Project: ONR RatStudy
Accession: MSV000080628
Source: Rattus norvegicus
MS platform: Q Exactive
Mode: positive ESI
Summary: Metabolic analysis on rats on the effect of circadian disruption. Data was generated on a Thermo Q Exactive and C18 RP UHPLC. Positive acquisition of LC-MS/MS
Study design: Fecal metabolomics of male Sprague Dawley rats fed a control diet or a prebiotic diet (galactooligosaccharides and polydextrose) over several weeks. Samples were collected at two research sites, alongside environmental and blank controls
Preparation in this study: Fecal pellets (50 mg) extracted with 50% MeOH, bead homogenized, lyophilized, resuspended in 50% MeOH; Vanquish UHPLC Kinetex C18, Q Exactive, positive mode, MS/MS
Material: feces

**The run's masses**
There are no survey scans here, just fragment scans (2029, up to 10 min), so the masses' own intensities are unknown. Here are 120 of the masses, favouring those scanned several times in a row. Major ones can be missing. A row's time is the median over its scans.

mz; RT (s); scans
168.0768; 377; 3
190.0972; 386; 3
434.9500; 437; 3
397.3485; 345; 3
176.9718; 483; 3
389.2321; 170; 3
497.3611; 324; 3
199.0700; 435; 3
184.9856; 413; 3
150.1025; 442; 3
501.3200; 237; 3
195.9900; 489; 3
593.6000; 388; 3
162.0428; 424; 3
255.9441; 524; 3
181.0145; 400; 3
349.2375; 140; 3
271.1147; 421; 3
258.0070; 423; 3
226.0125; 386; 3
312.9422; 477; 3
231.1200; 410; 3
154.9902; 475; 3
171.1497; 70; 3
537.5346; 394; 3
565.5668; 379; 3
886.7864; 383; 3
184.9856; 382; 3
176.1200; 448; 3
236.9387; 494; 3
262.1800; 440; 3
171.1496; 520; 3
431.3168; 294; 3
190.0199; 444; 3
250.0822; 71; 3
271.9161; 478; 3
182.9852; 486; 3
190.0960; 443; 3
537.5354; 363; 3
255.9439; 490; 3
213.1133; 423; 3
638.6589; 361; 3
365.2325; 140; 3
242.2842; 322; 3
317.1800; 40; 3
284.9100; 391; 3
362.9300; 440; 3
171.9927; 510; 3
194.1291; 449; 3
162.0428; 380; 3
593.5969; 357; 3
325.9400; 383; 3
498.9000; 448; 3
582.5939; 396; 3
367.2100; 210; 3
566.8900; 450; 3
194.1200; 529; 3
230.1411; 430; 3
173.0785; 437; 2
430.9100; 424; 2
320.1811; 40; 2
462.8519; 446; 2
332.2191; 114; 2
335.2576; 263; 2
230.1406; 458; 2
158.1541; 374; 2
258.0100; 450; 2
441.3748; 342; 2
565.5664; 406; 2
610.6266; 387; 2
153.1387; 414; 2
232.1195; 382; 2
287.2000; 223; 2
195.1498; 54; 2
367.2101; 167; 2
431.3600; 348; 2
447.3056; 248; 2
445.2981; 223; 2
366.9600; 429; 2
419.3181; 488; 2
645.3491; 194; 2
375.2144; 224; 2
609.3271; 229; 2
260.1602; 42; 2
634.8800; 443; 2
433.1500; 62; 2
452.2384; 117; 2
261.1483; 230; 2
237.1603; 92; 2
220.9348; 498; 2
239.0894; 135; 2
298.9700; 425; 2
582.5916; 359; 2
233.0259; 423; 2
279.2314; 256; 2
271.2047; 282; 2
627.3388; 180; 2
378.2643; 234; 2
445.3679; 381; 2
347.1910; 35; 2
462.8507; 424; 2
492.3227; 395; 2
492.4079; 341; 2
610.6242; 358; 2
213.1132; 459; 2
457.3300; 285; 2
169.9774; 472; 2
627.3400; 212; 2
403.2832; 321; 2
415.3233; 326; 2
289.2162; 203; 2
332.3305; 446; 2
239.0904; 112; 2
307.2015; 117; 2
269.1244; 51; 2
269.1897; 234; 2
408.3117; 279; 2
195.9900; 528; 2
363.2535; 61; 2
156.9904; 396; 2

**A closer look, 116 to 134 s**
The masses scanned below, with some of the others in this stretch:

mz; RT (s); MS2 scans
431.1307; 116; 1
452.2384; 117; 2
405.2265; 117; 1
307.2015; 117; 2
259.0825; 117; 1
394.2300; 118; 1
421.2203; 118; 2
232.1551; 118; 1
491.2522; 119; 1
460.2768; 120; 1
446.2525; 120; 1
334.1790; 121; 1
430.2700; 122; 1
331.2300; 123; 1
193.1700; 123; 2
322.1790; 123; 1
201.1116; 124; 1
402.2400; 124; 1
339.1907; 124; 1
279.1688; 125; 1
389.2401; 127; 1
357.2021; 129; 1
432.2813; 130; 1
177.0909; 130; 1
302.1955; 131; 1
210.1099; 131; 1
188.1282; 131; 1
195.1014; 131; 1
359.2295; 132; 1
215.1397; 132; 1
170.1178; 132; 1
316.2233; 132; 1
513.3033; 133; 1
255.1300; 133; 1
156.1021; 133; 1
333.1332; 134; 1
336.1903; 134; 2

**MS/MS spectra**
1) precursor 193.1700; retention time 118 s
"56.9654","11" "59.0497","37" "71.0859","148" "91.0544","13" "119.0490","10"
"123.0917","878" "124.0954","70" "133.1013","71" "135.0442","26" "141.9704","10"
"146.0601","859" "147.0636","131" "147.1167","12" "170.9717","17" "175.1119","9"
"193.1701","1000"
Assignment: The ion is C12H21N2+. (p = 0.98).
Fragment ions: 193.1701 C12H21N2+ (precursor); 133.1013 C10H13+ (C2H8N2 lost); 123.0917 C7H11N2+ (C5H10 lost); 71.0859 C5H11+

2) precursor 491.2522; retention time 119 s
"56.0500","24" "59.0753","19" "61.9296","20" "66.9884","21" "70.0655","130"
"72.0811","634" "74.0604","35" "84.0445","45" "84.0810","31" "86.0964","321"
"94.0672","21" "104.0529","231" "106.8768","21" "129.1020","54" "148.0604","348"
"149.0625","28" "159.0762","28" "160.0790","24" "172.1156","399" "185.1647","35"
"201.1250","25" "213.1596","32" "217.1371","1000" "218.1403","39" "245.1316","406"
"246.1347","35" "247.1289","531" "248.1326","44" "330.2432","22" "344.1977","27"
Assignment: The ion is C21H39N4O7S+. (p = 1.00).
Fragment ions: 247.1289 C10H19N2O5+; 217.1371 C10H21N2OS+; 172.1156 C9H18NS+; 148.0604 C5H10NO4+; 129.1020 C6H13N2O+; 104.0529 C4H10NS+; 86.0964 C5H12N+; 84.0445 C4H6NO+; 72.0811 C4H10N+; 70.0655 C4H8N+

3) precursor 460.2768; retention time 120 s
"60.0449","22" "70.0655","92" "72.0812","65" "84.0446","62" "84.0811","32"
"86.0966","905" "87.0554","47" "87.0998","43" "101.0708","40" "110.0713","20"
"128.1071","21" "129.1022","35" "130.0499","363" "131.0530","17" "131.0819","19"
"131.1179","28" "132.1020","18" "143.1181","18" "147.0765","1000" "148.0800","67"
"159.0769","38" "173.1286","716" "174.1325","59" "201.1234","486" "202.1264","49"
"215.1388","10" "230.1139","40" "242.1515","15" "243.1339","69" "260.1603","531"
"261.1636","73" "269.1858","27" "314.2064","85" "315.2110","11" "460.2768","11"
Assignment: Likely formula C20H37N5O7 ([M+H]+, ion C20H38N5O7+). (p = 0.98).
Fragment ions: 460.2768 C20H38N5O7+ (precursor); 314.2064 C15H28N3O4+; 260.1603 C11H22N3O4+; 243.1339 C11H19N2O4+; 230.1139 C9H16N3O4+; 201.1234 C9H17N2O3+; 173.1286 C8H17N2O2+; 147.0765 C5H11N2O3+; 130.0499 C5H8NO3+; 101.0708 C4H9N2O+; 87.0554 C3H7N2O+; 86.0966 C5H12N+; 84.0446 C4H6NO+; 72.0812 C4H10N+; 70.0655 C4H8N+

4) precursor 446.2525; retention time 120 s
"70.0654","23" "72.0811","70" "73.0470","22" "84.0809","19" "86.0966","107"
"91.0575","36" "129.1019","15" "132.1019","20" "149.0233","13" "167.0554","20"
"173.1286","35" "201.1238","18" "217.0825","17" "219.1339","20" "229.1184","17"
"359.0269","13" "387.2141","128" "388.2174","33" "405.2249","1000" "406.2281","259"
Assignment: Low-mass fragments fit 86.0966 C5H12N+, 72.0811 C4H10N+. No formula scored well. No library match.

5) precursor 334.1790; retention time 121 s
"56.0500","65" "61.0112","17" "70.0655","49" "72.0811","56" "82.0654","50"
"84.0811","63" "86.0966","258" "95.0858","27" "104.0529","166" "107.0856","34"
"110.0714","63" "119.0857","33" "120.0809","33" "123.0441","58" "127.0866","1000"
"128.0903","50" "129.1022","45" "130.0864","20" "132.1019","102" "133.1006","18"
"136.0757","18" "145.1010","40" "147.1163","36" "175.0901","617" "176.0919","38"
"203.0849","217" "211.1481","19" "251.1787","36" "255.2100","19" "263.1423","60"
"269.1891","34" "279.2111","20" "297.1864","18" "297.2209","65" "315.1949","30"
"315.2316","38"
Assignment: Likely formula C14H27N3O4S ([M+H]+, ion C14H28N3O4S+). (p = 0.98). Class: Carboxylic acids and derivatives.
Candidates for C14H27N3O4S [M+H]+, with the chance of each: Ala-Met-Ile, CCC(C)C(NC(=O)C(CCSC)NC(=O)C(C)N)C(=O)O, p=25%; none of these, p=75%
Fragment ions: 263.1423 C11H23N2O3S+ (C3H5NO lost); 203.0849 C8H15N2O2S+; 175.0901 C7H15N2OS+; 145.1010 C11H13+; 132.1019 C6H14NO2+; 129.1022 C6H13N2O+; 127.0866 C6H11N2O+; 123.0441 C7H7O2+; 110.0714 C5H8N3+; 104.0529 C4H10NS+; 86.0966 C5H12N+; 84.0811 C5H10N+; 82.0654 C5H8N+; 72.0811 C4H10N+; 70.0655 C4H8N+; 56.0500 C3H6N+

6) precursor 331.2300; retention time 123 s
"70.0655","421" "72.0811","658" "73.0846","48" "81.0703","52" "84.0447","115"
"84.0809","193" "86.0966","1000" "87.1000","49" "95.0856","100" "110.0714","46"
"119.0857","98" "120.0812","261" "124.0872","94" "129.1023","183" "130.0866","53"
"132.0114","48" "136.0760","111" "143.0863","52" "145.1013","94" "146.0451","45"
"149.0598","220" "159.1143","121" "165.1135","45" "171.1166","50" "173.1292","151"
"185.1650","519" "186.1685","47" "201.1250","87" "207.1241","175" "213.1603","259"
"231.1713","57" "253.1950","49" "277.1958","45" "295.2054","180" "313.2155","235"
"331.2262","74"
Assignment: Low-mass fragments fit 143.0863 C11H11+, 120.0812 C8H10N+, 119.0857 C9H11+, 95.0856 C7H11+, 86.0966 C5H12N+, 84.0809 C5H10N+, 84.0447 C4H6NO+, 81.0703 C6H9+, 72.0811 C4H10N+, 70.0655 C4H8N+. Often a marker: 120.0812 (phenylalanine immonium), 86.0966 (leucine or isoleucine immonium), 84.0809 (lysine or pipecolate immonium); isomers are possible. No formula scored well. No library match.

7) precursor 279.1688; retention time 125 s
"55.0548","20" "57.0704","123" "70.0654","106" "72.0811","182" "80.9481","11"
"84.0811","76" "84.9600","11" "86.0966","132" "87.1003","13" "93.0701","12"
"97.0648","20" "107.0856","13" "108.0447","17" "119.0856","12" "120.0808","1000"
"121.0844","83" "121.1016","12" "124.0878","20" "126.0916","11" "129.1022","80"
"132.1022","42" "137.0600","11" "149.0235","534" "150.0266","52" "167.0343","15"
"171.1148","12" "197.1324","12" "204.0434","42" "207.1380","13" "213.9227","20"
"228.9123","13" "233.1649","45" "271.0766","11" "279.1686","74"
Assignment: Likely formula C15H22N2O3 ([M+H]+, ion C15H23N2O3+). (p = 0.82).
Fragment ions: 279.1686 C15H23N2O3+ (precursor); 233.1649 C14H21N2O+ (CH2O2 lost); 149.0235 C8H5O3+; 132.1022 C6H14NO2+; 129.1022 C6H13N2O+; 120.0808 C8H10N+; 86.0966 C5H12N+; 84.0811 C5H10N+; 72.0811 C4H10N+; 70.0654 C4H8N+; 57.0704 C4H9+

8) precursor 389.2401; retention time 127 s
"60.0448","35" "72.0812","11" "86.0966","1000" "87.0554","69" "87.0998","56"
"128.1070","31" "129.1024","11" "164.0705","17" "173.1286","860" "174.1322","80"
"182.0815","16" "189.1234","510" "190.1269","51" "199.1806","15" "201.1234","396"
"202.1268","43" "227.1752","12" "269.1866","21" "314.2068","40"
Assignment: Likely formula C17H32N4O6 ([M+H]+, ion C17H33N4O6+). (p = 0.98).
Candidates for C17H32N4O6 [M+H]+, with the chance of each: CC(C)CC(NC(=O)C(N)CO)C(=O)NC(CC(C)C)C(=O)NCC(=O)O (in silico), p=12%; CCC(C)C(NC(=O)C(N)CO)C(=O)NC(CC(C)C)C(=O)NCC(=O)O (in silico), p=3%; none of these, p=85%
Fragment ions: 314.2068 C15H28N3O4+ (C2H5NO2 lost); 201.1234 C9H17N2O3+; 189.1234 C8H17N2O3+; 173.1286 C8H17N2O2+; 87.0554 C3H7N2O+; 86.0966 C5H12N+

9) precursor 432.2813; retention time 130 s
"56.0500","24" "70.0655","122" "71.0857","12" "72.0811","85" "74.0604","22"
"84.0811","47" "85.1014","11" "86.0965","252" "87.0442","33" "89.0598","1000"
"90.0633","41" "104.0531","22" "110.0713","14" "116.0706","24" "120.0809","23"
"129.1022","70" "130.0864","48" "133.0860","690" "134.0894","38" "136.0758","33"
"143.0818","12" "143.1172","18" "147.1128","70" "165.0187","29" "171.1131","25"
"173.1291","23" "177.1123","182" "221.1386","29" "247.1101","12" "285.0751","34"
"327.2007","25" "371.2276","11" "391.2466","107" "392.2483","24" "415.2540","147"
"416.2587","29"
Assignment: The ion is C18H42NO10+. (p = 1.00). Class: Organooxygen compounds.
Fragment ions: 415.2540 C18H39O10+ (NH3 lost); 177.1123 C8H17O4+; 133.0860 C6H13O3+; 89.0598 C4H9O2+

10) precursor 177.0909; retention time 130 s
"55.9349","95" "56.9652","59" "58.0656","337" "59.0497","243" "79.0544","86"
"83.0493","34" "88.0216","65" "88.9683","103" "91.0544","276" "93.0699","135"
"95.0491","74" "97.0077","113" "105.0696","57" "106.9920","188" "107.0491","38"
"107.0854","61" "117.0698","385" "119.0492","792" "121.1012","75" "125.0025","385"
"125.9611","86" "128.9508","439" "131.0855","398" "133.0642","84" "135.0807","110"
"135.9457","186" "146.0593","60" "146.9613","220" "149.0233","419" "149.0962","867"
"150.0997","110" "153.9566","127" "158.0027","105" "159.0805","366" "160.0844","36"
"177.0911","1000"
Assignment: The ion is C11H13O2+. (p = 0.98).
Fragment ions: 177.0911 C11H13O2+ (precursor); 159.0805 C11H11O+ (H2O lost); 149.0962 C10H13O+ (CO lost); 135.0807 C9H11O+ (C2H2O lost); 133.0642 C9H9O+ (C2H4O lost); 131.0855 C10H11+ (CH2O2 lost); 121.1012 C9H13+ (C2O2 lost); 119.0492 C8H7O+ (C3H6O lost); 117.0698 C9H9+ (C2H4O2 lost); 107.0854 C8H11+ (C3H2O2 lost); 107.0491 C7H7O+ (C4H6O lost); 105.0696 C8H9+ (C3H4O2 lost); 95.0491 C6H7O+ (C5H6O lost); 93.0699 C7H9+ (C4H4O2 lost); 91.0544 C7H7+ (C4H6O2 lost); 79.0544 C6H7+ (C5H6O2 lost); 59.0497 C3H7O+

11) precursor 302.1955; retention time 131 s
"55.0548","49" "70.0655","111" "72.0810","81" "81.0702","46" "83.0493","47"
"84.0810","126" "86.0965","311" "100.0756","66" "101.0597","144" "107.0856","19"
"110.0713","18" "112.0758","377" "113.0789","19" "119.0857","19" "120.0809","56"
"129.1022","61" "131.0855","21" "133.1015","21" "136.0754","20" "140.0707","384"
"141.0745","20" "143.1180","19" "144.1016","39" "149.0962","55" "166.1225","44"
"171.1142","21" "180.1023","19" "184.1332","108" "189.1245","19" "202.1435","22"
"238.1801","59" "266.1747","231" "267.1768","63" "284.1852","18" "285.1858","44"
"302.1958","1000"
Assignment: Likely formula C15H27NO5 ([M+H]+, ion C15H28NO5+). A better scan would help confirm this. (p = 0.85).
Fragment ions: 302.1958 C15H28NO5+ (precursor); 284.1852 C15H26NO4+ (H2O lost); 266.1747 C15H24NO3+ (2 H2O lost); 238.1801 C14H24NO2+ (CH2O2 + H2O lost); 202.1435 C10H20NO3+; 184.1332 C10H18NO2+; 166.1225 C10H16NO+; 149.0962 C10H13O+; 144.1016 C7H14NO2+; 140.0707 C7H10NO2+; 136.0754 C8H10NO+; 133.1015 C10H13+; 131.0855 C10H11+; 120.0809 C8H10N+; 119.0857 C9H11+; 112.0758 C6H10NO+; 107.0856 C8H11+; 101.0597 C5H9O2+; 100.0756 C5H10NO+; 86.0965 C5H12N+; 84.0810 C5H10N+; 83.0493 C5H7O+; 81.0702 C6H9+; 72.0810 C4H10N+; 70.0655 C4H8N+; 55.0548 C4H7+

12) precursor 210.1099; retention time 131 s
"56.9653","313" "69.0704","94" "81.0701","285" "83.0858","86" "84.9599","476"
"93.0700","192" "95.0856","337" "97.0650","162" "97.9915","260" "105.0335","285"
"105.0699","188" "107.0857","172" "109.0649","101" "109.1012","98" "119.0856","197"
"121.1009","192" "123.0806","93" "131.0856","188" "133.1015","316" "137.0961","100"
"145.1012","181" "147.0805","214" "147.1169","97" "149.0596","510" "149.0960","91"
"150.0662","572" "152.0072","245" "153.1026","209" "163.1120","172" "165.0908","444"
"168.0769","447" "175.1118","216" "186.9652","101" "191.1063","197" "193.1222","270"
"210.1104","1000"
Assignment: The ion is C9H17NNaO3+. This ion alone may not settle the call.

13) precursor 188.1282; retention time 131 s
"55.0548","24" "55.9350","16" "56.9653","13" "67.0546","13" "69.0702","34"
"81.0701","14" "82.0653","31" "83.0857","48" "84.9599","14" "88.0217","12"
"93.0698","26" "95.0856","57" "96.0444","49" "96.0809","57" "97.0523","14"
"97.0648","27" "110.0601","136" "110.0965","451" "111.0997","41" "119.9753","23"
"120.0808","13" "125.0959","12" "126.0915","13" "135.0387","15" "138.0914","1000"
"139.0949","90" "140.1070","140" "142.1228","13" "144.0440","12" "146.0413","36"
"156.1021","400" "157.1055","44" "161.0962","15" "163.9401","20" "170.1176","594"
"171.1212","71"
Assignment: Likely formula C9H17NO3 ([M+H]+, ion C9H18NO3+). (p = 0.99).
Fragment ions: 170.1176 C9H16NO2+ (H2O lost); 156.1021 C8H14NO2+ (CH4O lost); 140.1070 C8H14NO+ (CH4O2 lost); 138.0914 C8H12NO+; 110.0965 C7H12N+ (C2H6O3 lost); 110.0601 C6H8NO+; 96.0809 C6H10N+ (C3H8O3 lost); 96.0444 C5H6NO+; 95.0856 C7H11+ (C2H7NO3 lost); 83.0857 C6H11+

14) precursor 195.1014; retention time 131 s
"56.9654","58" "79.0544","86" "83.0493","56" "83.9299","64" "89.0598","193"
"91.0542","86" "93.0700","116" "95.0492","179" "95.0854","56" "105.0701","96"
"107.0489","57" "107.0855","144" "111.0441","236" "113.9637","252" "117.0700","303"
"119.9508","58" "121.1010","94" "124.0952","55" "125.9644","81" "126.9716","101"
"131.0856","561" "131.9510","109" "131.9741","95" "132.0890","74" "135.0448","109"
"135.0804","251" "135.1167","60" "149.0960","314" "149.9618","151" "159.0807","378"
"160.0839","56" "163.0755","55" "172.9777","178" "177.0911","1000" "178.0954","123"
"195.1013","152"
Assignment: The ion is C11H15O3+. (p = 1.00).
Fragment ions: 195.1013 C11H15O3+ (precursor); 177.0911 C11H13O2+ (H2O lost); 163.0755 C10H11O2+ (CH4O lost); 159.0807 C11H11O+ (2 H2O lost); 149.0960 C10H13O+ (CH2O2 lost); 135.0804 C9H11O+ (C2H4O2 lost); 135.0448 C8H7O2+ (C3H8O lost); 131.0856 C10H11+ (CH2O2 + H2O lost); 121.1010 C9H13+ (C2H2O3 lost); 117.0700 C9H9+ (C2H6O3 lost); 111.0441 C6H7O2+ (C5H8O lost); 107.0855 C8H11+ (C3H4O3 lost); 107.0489 C7H7O+ (C4H8O2 lost); 105.0701 C8H9+ (C3H6O3 lost); 95.0854 C7H11+; 95.0492 C6H7O+; 93.0700 C7H9+; 91.0542 C7H7+; 83.0493 C5H7O+; 79.0544 C6H7+

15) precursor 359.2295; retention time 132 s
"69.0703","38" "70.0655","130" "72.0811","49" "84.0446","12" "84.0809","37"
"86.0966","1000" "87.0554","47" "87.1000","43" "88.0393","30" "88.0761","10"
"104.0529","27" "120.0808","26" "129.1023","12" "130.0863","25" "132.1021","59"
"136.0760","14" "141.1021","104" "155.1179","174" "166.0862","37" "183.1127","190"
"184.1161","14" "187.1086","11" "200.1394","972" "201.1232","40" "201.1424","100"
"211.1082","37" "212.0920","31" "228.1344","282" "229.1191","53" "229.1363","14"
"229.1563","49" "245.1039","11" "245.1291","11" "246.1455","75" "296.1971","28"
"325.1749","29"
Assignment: Tentatively Asn-Leu-Ile, CCC(C)C(NC(=O)C(CC(C)C)NC(=O)C(N)CC(N)=O)C(=O)O or a related isomer (C16H30N4O5, [M+H]+). (p = 0.52).
Fragment ions: 246.1455 C10H20N3O4+; 229.1563 C11H21N2O3+; 229.1191 C10H17N2O4+; 228.1344 C10H18N3O3+; 200.1394 C9H18N3O2+; 183.1127 C9H15N2O2+; 155.1179 C8H15N2O+; 141.1021 C7H13N2O+; 132.1021 C6H14NO2+; 87.0554 C3H7N2O+; 86.0966 C5H12N+; 72.0811 C4H10N+; 70.0655 C4H8N+

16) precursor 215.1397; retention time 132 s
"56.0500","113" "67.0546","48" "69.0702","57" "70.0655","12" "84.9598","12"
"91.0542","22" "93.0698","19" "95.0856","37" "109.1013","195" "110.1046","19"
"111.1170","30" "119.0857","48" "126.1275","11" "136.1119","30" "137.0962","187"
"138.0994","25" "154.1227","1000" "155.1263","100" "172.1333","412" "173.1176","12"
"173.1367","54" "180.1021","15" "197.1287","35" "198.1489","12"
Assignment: Likely Dethiobiotin, CC1NC(=O)NC1CCCCCC(=O)O (C10H18N2O3, [M+H]+). (p = 0.78).
Candidates for C10H18N2O3 [M+H]+, with the chance of each: Dethiobiotin, CC1NC(=O)NC1CCCCCC(=O)O, p=78%; none of these, p=22%
Fragment ions: 172.1333 C9H18NO2+ (HNCO lost); 154.1227 C9H16NO+ (CH3NO2 lost); 137.0962 C9H13O+ (CH6N2O2 lost); 119.0857 C9H11+; 109.1013 C8H13+; 69.0702 C5H9+; 67.0546 C5H7+; 56.0500 C3H6N+

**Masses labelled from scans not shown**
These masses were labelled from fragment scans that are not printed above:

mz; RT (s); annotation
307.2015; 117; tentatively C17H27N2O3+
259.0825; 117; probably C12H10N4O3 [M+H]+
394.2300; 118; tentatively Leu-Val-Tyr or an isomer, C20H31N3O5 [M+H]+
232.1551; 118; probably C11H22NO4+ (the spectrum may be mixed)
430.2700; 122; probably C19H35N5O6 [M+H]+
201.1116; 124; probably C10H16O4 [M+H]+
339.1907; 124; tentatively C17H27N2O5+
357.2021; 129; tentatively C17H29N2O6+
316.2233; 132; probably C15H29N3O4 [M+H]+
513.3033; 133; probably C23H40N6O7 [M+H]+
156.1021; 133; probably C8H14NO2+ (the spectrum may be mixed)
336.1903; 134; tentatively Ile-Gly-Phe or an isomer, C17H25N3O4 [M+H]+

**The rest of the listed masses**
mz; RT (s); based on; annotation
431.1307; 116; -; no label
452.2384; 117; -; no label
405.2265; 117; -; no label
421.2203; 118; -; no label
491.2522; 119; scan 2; C21H39N4O7S+
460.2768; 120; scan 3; probably C20H37N5O7 [M+H]+
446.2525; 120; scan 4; no label
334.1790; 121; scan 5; probably C14H27N3O4S [M+H]+
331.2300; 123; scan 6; no label
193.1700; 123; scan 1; C12H21N2+
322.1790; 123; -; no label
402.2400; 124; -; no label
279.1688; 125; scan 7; probably C15H22N2O3 [M+H]+
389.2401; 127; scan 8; probably C17H32N4O6 [M+H]+
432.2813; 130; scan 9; C18H42NO10+
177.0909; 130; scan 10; C11H13O2+
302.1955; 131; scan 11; probably C15H27NO5 [M+H]+
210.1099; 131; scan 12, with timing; probably [M+Na]+ of the molecule that gives 188.1282 (C9H17NO3)
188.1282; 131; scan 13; probably C9H17NO3 [M+H]+
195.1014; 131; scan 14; C11H15O3+
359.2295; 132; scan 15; tentatively Asn-Leu-Ile or an isomer, C16H30N4O5 [M+H]+
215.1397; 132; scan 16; likely Dethiobiotin, C10H18N2O3 [M+H]+
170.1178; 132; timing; probably [M+H-H2O]+ of the molecule that gives 188.1282 (C9H17NO3)
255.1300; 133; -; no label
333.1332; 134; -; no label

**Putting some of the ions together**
- At 131 s, 3 masses probably come from one molecule, C9H17NO3: 188.1282 [M+H]+, 210.1099 [M+Na]+ and 170.1178 [M+H-H2O]+.